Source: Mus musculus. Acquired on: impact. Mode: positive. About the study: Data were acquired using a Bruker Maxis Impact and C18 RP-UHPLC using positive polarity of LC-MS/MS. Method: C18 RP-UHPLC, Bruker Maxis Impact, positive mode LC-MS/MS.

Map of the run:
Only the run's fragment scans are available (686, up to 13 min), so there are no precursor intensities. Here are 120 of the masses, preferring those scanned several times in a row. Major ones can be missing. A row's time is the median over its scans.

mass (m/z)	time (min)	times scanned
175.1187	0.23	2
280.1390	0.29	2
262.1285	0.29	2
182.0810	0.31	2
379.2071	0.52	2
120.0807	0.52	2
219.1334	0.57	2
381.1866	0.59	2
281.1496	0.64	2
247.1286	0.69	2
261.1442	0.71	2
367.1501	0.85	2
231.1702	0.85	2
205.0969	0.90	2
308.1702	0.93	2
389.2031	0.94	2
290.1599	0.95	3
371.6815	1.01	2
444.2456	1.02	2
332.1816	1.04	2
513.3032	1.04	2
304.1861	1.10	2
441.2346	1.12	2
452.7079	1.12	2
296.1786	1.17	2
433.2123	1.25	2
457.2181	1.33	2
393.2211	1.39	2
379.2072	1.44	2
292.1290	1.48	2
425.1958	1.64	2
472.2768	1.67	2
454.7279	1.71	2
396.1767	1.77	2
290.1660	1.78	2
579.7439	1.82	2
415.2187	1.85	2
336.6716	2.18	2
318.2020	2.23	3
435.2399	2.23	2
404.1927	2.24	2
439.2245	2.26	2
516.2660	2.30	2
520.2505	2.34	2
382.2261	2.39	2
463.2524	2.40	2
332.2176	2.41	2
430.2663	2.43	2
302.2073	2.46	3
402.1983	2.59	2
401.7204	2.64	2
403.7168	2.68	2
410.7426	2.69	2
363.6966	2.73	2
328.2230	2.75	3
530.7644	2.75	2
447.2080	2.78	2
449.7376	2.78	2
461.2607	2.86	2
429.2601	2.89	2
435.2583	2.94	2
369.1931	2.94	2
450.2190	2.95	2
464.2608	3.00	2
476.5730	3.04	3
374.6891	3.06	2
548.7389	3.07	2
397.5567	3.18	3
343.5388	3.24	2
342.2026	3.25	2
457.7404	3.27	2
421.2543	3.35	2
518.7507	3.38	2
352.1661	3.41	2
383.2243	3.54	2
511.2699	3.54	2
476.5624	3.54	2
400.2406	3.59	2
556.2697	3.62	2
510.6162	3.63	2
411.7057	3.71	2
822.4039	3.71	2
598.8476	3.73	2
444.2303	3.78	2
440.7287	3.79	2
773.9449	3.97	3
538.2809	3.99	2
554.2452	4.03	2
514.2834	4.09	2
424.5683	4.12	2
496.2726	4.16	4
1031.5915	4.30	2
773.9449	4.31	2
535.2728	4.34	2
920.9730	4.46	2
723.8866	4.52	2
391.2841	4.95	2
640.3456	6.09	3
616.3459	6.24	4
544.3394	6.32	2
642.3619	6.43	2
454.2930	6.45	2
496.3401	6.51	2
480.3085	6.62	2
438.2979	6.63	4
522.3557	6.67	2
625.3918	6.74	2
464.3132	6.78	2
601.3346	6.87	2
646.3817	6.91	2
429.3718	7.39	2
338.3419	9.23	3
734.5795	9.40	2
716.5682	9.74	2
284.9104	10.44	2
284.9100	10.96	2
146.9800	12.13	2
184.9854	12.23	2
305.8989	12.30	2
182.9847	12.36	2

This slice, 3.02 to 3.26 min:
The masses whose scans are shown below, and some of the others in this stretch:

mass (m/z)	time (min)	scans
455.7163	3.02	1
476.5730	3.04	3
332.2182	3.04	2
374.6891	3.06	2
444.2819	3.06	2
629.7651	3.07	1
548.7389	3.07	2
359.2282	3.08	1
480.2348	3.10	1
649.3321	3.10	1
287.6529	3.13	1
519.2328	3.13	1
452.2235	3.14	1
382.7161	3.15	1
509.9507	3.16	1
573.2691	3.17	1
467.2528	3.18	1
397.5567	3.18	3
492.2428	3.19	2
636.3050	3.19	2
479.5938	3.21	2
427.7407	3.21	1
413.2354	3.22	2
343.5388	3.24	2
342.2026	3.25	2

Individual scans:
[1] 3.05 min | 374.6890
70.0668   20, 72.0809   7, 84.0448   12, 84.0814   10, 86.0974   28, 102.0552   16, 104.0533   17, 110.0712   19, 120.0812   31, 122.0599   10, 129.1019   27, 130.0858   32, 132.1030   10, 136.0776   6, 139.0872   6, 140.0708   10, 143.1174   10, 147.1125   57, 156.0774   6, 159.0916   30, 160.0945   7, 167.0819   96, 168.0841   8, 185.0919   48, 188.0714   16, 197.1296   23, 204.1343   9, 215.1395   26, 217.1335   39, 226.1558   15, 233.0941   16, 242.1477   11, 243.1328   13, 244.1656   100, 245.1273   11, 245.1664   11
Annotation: Low-mass fragments fit 159.0916 C10H11N2+, 147.1125 C6H15N2O2+, 140.0708 C7H10NO2+, 122.0599 C7H8NO+, 110.0712 C5H8N3+, 102.0552 C4H8NO2+, 84.0814 C5H10N+, 84.0448 C4H6NO+, 72.0809 C4H10N+. Often a marker: 159.0916 (tryptophan immonium), 110.0712 (histidine immonium); isomers are possible. No confident formula. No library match.

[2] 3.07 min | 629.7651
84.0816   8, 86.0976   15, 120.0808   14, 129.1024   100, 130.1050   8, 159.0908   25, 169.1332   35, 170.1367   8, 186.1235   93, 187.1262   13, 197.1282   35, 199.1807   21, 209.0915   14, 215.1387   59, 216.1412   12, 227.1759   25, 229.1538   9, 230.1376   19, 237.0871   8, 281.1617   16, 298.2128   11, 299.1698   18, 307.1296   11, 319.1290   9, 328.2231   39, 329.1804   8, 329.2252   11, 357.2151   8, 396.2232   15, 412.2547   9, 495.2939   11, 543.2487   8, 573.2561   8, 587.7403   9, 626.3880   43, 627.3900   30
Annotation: Low-mass fragments fit 169.1332 C9H17N2O+. No confident formula. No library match.

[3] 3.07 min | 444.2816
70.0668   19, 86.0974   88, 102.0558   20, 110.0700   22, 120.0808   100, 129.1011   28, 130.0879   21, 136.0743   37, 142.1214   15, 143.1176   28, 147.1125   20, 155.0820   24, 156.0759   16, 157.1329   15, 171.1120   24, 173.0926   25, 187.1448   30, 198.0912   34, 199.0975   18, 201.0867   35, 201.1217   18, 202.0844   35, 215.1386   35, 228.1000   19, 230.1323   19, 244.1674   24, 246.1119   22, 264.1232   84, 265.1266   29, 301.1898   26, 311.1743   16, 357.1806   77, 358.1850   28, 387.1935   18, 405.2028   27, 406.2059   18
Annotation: Likely formula C20H37N5O6 ([M+H]+, ion C20H38N5O6+). A better scan would help confirm this. Confidence 0.83.
Peak formulas, by exact mass: 102.0558 C4H8NO2+ | 136.0743 C6H8N4+• | 143.1176 C7H15N2O+ | 147.1125 C6H15N2O2+ | 155.0820 C7H11N2O2+ | 156.0759 C6H10N3O2+ | 157.1329 C8H17N2O+ | 171.1120 C8H15N2O2+ | 173.0926 C7H13N2O3+ | 187.1448 C9H19N2O2+ | 198.0912 C13H12NO+ | 199.0975 C11H11N4+ | 201.0867 C8H13N2O4+ | 215.1386 C10H19N2O3+ | 301.1898 C18H25N2O2+ | 311.1743 C19H23N2O2+

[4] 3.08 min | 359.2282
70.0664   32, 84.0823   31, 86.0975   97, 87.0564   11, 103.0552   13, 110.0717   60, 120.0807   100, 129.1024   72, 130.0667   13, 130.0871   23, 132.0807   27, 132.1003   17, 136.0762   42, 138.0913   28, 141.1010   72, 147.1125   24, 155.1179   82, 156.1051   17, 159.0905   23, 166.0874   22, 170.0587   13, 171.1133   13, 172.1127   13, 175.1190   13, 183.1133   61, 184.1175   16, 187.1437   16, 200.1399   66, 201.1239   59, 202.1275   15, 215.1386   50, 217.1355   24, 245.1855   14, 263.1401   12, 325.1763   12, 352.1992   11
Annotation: Best ion formula, uncertain: C16H31N4O5+. Confidence 0.64.
Peak formulas, by exact mass: 103.0552 C8H7+ | 110.0717 C5H8N3+ | 130.0871 C6H12NO2+ | 132.0807 C9H10N+ | 136.0762 C8H10NO+ | 138.0913 C8H12NO+ | 147.1125 C6H15N2O2+ | 155.1179 C8H15N2O+ | 170.0587 C9H6N4+• | 171.1133 C8H15N2O2+ | 172.1127 C12H14N+ | 175.1190 C6H15N4O2+ | 183.1133 C9H15N2O2+ | 187.1437 C9H19N2O2+ | 200.1399 C9H18N3O2+ | 201.1239 C9H17N2O3+ | 215.1386 C10H19N2O3+ | 245.1855 C12H25N2O3+

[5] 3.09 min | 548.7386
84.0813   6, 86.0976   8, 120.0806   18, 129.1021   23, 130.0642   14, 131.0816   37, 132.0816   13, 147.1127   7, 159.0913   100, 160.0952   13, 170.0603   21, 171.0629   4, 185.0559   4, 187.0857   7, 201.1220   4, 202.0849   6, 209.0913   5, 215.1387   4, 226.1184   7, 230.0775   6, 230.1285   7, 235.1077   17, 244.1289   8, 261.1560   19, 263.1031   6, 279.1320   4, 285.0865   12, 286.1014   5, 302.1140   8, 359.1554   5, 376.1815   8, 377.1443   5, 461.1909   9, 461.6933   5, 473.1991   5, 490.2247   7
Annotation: Low-mass fragments fit 159.0913 C10H11N2+, 147.1127 C6H15N2O2+, 131.0816 C5H11N2O2+, 84.0813 C5H10N+. Often a marker: 159.0913 (tryptophan immonium); isomers are possible. No confident formula. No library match.

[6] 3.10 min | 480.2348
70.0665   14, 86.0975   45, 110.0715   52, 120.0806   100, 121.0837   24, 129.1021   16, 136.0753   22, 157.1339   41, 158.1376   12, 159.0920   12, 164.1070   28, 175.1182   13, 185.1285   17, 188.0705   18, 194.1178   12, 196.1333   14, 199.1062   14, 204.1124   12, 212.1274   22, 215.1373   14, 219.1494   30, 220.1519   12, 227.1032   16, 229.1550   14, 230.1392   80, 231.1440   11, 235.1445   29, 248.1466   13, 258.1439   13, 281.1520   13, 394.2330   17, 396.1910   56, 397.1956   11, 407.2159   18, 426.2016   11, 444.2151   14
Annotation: Likely formula C23H33N3O8 ([M+H]+, ion C23H34N3O8+). Confidence 0.85. Likely class: Carboxylic acids and derivatives. A better scan would help confirm this.
Peak formulas, by exact mass: 110.0715 C5H8N3+ | 136.0753 C8H10NO+ | 157.1339 C8H17N2O+ | 159.0920 C10H11N2+ | 164.1070 C10H14NO+ | 185.1285 C9H17N2O2+ | 188.0705 C11H10NO2+ | 194.1178 C11H16NO2+ | 196.1333 C11H18NO2+ | 204.1124 C11H14N3O+ | 212.1274 C11H18NO3+ | 219.1494 C13H19N2O+ | 227.1032 C10H15N2O4+ | 229.1550 C11H21N2O3+ | 230.1392 C11H20NO4+ | 235.1445 C13H19N2O2+ | 258.1439 C11H20N3O4+ | 281.1520 C17H19N3O+• | 394.2330 C20H32N3O5+ | 396.1910 C22H26N3O4+ | 407.2159 C21H31N2O6+ | 426.2016 C23H28N3O5+
Chance of each structure for C23H33N3O8 [M+H]+: CC(C)CC(NCC(=O)C(O)C(O)C(O)CO)C(=O)NC(Cc1c[nH]c2ccccc12)C(=O)O (in silico) 12% | CCC(C)C(NCC(=O)C(O)C(O)C(O)CO)C(=O)NC(Cc1c[nH]c2ccccc12)C(=O)O (in silico) 4% | not listed 84%

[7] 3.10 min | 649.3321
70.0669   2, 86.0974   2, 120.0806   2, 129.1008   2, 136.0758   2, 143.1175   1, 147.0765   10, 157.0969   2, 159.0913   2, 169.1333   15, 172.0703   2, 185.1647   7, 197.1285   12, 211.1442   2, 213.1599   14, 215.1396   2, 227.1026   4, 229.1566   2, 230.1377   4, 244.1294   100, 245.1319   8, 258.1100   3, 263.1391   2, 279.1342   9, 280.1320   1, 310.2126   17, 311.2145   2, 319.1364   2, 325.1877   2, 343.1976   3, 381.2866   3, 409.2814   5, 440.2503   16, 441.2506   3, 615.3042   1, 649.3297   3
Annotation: Low-mass fragments fit 169.1333 C9H17N2O+, 147.0765 C5H11N2O3+. Candidate ion formulas, none certain: C33H49N2O11+, score 0.10. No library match.

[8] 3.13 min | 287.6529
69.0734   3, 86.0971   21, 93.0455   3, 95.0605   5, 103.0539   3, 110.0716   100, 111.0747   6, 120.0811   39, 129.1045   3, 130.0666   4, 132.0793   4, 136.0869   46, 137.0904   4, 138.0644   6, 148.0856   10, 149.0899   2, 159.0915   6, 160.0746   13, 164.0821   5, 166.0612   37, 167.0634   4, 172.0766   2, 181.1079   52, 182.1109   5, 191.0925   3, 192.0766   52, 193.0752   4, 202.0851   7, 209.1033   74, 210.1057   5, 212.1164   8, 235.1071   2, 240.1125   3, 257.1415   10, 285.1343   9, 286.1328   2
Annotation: No confident formula. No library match.

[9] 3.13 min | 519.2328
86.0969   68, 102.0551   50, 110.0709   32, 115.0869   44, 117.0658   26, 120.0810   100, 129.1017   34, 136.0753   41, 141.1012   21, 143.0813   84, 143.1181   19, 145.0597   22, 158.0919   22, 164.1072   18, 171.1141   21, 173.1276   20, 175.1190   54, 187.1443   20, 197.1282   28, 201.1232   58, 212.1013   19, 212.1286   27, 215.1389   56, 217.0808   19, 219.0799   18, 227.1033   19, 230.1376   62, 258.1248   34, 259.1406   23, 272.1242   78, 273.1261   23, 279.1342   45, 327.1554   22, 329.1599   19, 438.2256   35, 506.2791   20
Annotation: Low-mass fragments fit 164.1072 C10H14NO+, 158.0919 C6H12N3O2+, 143.1181 C7H15N2O+, 143.0813 C6H11N2O2+, 117.0658 C4H9N2O2+, 115.0869 C5H11N2O+, 110.0709 C5H8N3+, 102.0551 C4H8NO2+, 86.0969 C5H12N+. Often a marker: 110.0709 (histidine immonium), 86.0969 (leucine or isoleucine immonium); isomers are possible. Candidate ion formulas, none certain: C20H36N6O8P+, score 0.12. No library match.

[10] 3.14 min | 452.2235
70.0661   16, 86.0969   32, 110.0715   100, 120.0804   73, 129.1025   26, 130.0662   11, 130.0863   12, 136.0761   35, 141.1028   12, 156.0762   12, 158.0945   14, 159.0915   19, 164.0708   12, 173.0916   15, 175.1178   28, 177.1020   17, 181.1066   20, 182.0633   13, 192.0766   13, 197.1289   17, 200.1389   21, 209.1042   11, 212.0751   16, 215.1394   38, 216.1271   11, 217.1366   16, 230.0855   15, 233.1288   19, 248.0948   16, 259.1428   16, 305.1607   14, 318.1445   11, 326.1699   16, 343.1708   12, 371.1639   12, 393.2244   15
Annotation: Low-mass fragments fit 173.0916 C7H13N2O3+, 159.0915 C10H11N2+, 156.0762 C6H10N3O2+, 141.1028 C7H13N2O+, 136.0761 C8H10NO+, 130.0863 C6H12NO2+, 110.0715 C5H8N3+, 86.0969 C5H12N+. Often a marker: 159.0915 (tryptophan immonium), 136.0761 (tyrosine immonium), 110.0715 (histidine immonium); isomers are possible. No confident formula. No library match.

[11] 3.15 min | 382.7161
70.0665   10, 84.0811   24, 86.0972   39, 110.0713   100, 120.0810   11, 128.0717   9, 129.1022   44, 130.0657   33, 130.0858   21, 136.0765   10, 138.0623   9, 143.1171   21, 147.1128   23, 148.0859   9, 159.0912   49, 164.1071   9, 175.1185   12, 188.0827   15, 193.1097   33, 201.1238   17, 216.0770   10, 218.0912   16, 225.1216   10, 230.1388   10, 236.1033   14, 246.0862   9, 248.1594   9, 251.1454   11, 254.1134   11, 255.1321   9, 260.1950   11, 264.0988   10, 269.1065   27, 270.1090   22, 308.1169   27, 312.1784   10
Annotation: Low-mass fragments fit 164.1071 C10H14NO+, 159.0912 C10H11N2+, 147.1128 C6H15N2O2+, 130.0657 C9H8N+, 110.0713 C5H8N3+, 84.0811 C5H10N+. Often a marker: 159.0912 (tryptophan immonium), 130.0657 (indole methylene), 110.0713 (histidine immonium); isomers are possible. No confident formula. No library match.

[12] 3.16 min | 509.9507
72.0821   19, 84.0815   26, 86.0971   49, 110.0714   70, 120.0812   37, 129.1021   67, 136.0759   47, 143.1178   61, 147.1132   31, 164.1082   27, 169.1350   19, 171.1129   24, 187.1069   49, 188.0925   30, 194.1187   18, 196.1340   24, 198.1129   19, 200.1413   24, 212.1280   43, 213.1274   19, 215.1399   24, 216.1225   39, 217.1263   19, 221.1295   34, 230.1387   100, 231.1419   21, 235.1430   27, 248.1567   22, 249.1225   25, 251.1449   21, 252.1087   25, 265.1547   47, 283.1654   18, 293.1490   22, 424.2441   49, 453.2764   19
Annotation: Low-mass fragments fit 171.1129 C8H15N2O2+, 147.1132 C6H15N2O2+, 143.1178 C7H15N2O+, 136.0759 C8H10NO+, 110.0714 C5H8N3+. Often a marker: 136.0759 (tyrosine immonium), 110.0714 (histidine immonium); isomers are possible. No confident formula. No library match.

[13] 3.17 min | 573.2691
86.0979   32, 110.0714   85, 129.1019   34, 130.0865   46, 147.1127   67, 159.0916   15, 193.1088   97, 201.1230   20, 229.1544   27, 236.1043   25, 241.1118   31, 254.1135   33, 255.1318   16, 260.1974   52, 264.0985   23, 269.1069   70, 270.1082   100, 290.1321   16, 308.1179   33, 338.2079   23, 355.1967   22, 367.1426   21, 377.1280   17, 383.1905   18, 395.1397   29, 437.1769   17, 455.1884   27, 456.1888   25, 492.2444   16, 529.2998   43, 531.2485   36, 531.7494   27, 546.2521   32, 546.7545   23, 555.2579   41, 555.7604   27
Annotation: Level 4: C25H33FN10O5 | [M+H]+.
Peak formulas, by exact mass: 130.0865 C6H12NO2+ | 147.1127 C6H15N2O2+ | 159.0916 C10H11N2+ | 201.1230 C9H17N2O3+ | 229.1544 C11H21N2O3+ | 260.1974 C12H26N3O3+ | 270.1082 C11H16N3O5+ | 455.1884 C19H23N10O4+ | 492.2444 C24H30N9O3+ | 531.2485 C24H32FN8O5+ | 555.2579 C25H32FN10O4+

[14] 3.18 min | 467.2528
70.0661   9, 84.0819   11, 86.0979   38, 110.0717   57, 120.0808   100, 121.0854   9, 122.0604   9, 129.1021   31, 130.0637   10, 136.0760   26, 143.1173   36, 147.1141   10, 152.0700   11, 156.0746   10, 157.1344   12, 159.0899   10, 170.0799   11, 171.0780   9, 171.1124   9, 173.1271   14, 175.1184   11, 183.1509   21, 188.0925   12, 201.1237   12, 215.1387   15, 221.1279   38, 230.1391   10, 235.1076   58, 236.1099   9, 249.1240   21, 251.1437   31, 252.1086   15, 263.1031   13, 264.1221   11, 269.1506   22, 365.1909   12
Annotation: Low-mass fragments fit 136.0760 C8H10NO+, 122.0604 C7H8NO+. Often a marker: 136.0760 (tyrosine immonium); isomers are possible. No confident formula. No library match.

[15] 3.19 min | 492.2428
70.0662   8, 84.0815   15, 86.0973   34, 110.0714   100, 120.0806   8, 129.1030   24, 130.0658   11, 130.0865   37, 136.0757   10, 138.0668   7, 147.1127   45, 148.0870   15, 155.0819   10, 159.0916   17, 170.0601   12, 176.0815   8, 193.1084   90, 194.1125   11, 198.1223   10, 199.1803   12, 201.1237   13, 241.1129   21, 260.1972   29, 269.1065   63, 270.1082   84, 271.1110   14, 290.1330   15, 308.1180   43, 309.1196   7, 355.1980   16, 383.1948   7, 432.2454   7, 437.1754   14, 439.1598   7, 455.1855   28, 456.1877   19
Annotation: Low-mass fragments fit 159.0916 C10H11N2+, 155.0819 C7H11N2O2+, 148.0870 C8H10N3+, 147.1127 C6H15N2O2+, 136.0757 C8H10NO+, 130.0865 C6H12NO2+, 110.0714 C5H8N3+. Often a marker: 159.0916 (tryptophan immonium), 110.0714 (histidine immonium); isomers are possible. No confident formula. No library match.

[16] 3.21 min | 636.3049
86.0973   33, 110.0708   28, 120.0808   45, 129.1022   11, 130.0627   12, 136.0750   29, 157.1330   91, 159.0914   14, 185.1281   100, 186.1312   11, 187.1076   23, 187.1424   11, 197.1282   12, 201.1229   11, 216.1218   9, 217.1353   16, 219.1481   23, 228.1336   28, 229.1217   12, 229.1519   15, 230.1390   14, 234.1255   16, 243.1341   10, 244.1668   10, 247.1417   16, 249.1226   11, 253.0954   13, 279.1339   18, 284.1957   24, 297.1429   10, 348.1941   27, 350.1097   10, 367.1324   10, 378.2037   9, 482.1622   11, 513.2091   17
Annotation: Low-mass fragments fit 159.0914 C10H11N2+, 110.0708 C5H8N3+. Often a marker: 110.0708 (histidine immonium); isomers are possible. No confident formula. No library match.

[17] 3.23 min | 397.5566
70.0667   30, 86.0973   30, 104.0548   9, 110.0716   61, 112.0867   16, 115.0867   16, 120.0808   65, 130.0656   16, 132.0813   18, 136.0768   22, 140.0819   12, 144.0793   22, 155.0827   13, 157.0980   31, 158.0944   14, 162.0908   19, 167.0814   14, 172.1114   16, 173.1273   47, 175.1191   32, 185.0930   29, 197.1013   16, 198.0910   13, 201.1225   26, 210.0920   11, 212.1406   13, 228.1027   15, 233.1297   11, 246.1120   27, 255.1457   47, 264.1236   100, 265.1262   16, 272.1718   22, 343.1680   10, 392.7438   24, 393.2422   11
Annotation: Low-mass fragments fit 172.1114 C12H14N+, 167.0814 C8H11N2O2+, 140.0819 C6H10N3O+, 132.0813 C9H10N+, 130.0656 C9H8N+, 115.0867 C5H11N2O+, 112.0867 C5H10N3+. Often a marker: 130.0656 (indole methylene); isomers are possible. No confident formula. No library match.

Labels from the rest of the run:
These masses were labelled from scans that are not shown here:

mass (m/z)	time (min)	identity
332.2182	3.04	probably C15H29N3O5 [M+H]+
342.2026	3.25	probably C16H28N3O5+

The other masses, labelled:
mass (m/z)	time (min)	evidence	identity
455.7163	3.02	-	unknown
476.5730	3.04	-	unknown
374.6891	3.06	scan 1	unknown
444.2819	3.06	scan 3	probably C20H37N5O6 [M+H]+
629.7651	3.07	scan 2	unknown
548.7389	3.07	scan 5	unknown
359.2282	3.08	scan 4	tentatively C16H31N4O5+
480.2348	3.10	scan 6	probably C23H33N3O8 [M+H]+
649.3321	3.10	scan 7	unknown
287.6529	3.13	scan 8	unknown
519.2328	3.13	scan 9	unknown
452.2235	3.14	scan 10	unknown
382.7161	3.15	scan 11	unknown
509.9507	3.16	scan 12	unknown
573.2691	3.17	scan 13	probably C25H33FN10O5 [M+H]+
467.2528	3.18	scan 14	unknown
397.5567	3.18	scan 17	unknown
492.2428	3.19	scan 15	unknown
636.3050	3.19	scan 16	unknown
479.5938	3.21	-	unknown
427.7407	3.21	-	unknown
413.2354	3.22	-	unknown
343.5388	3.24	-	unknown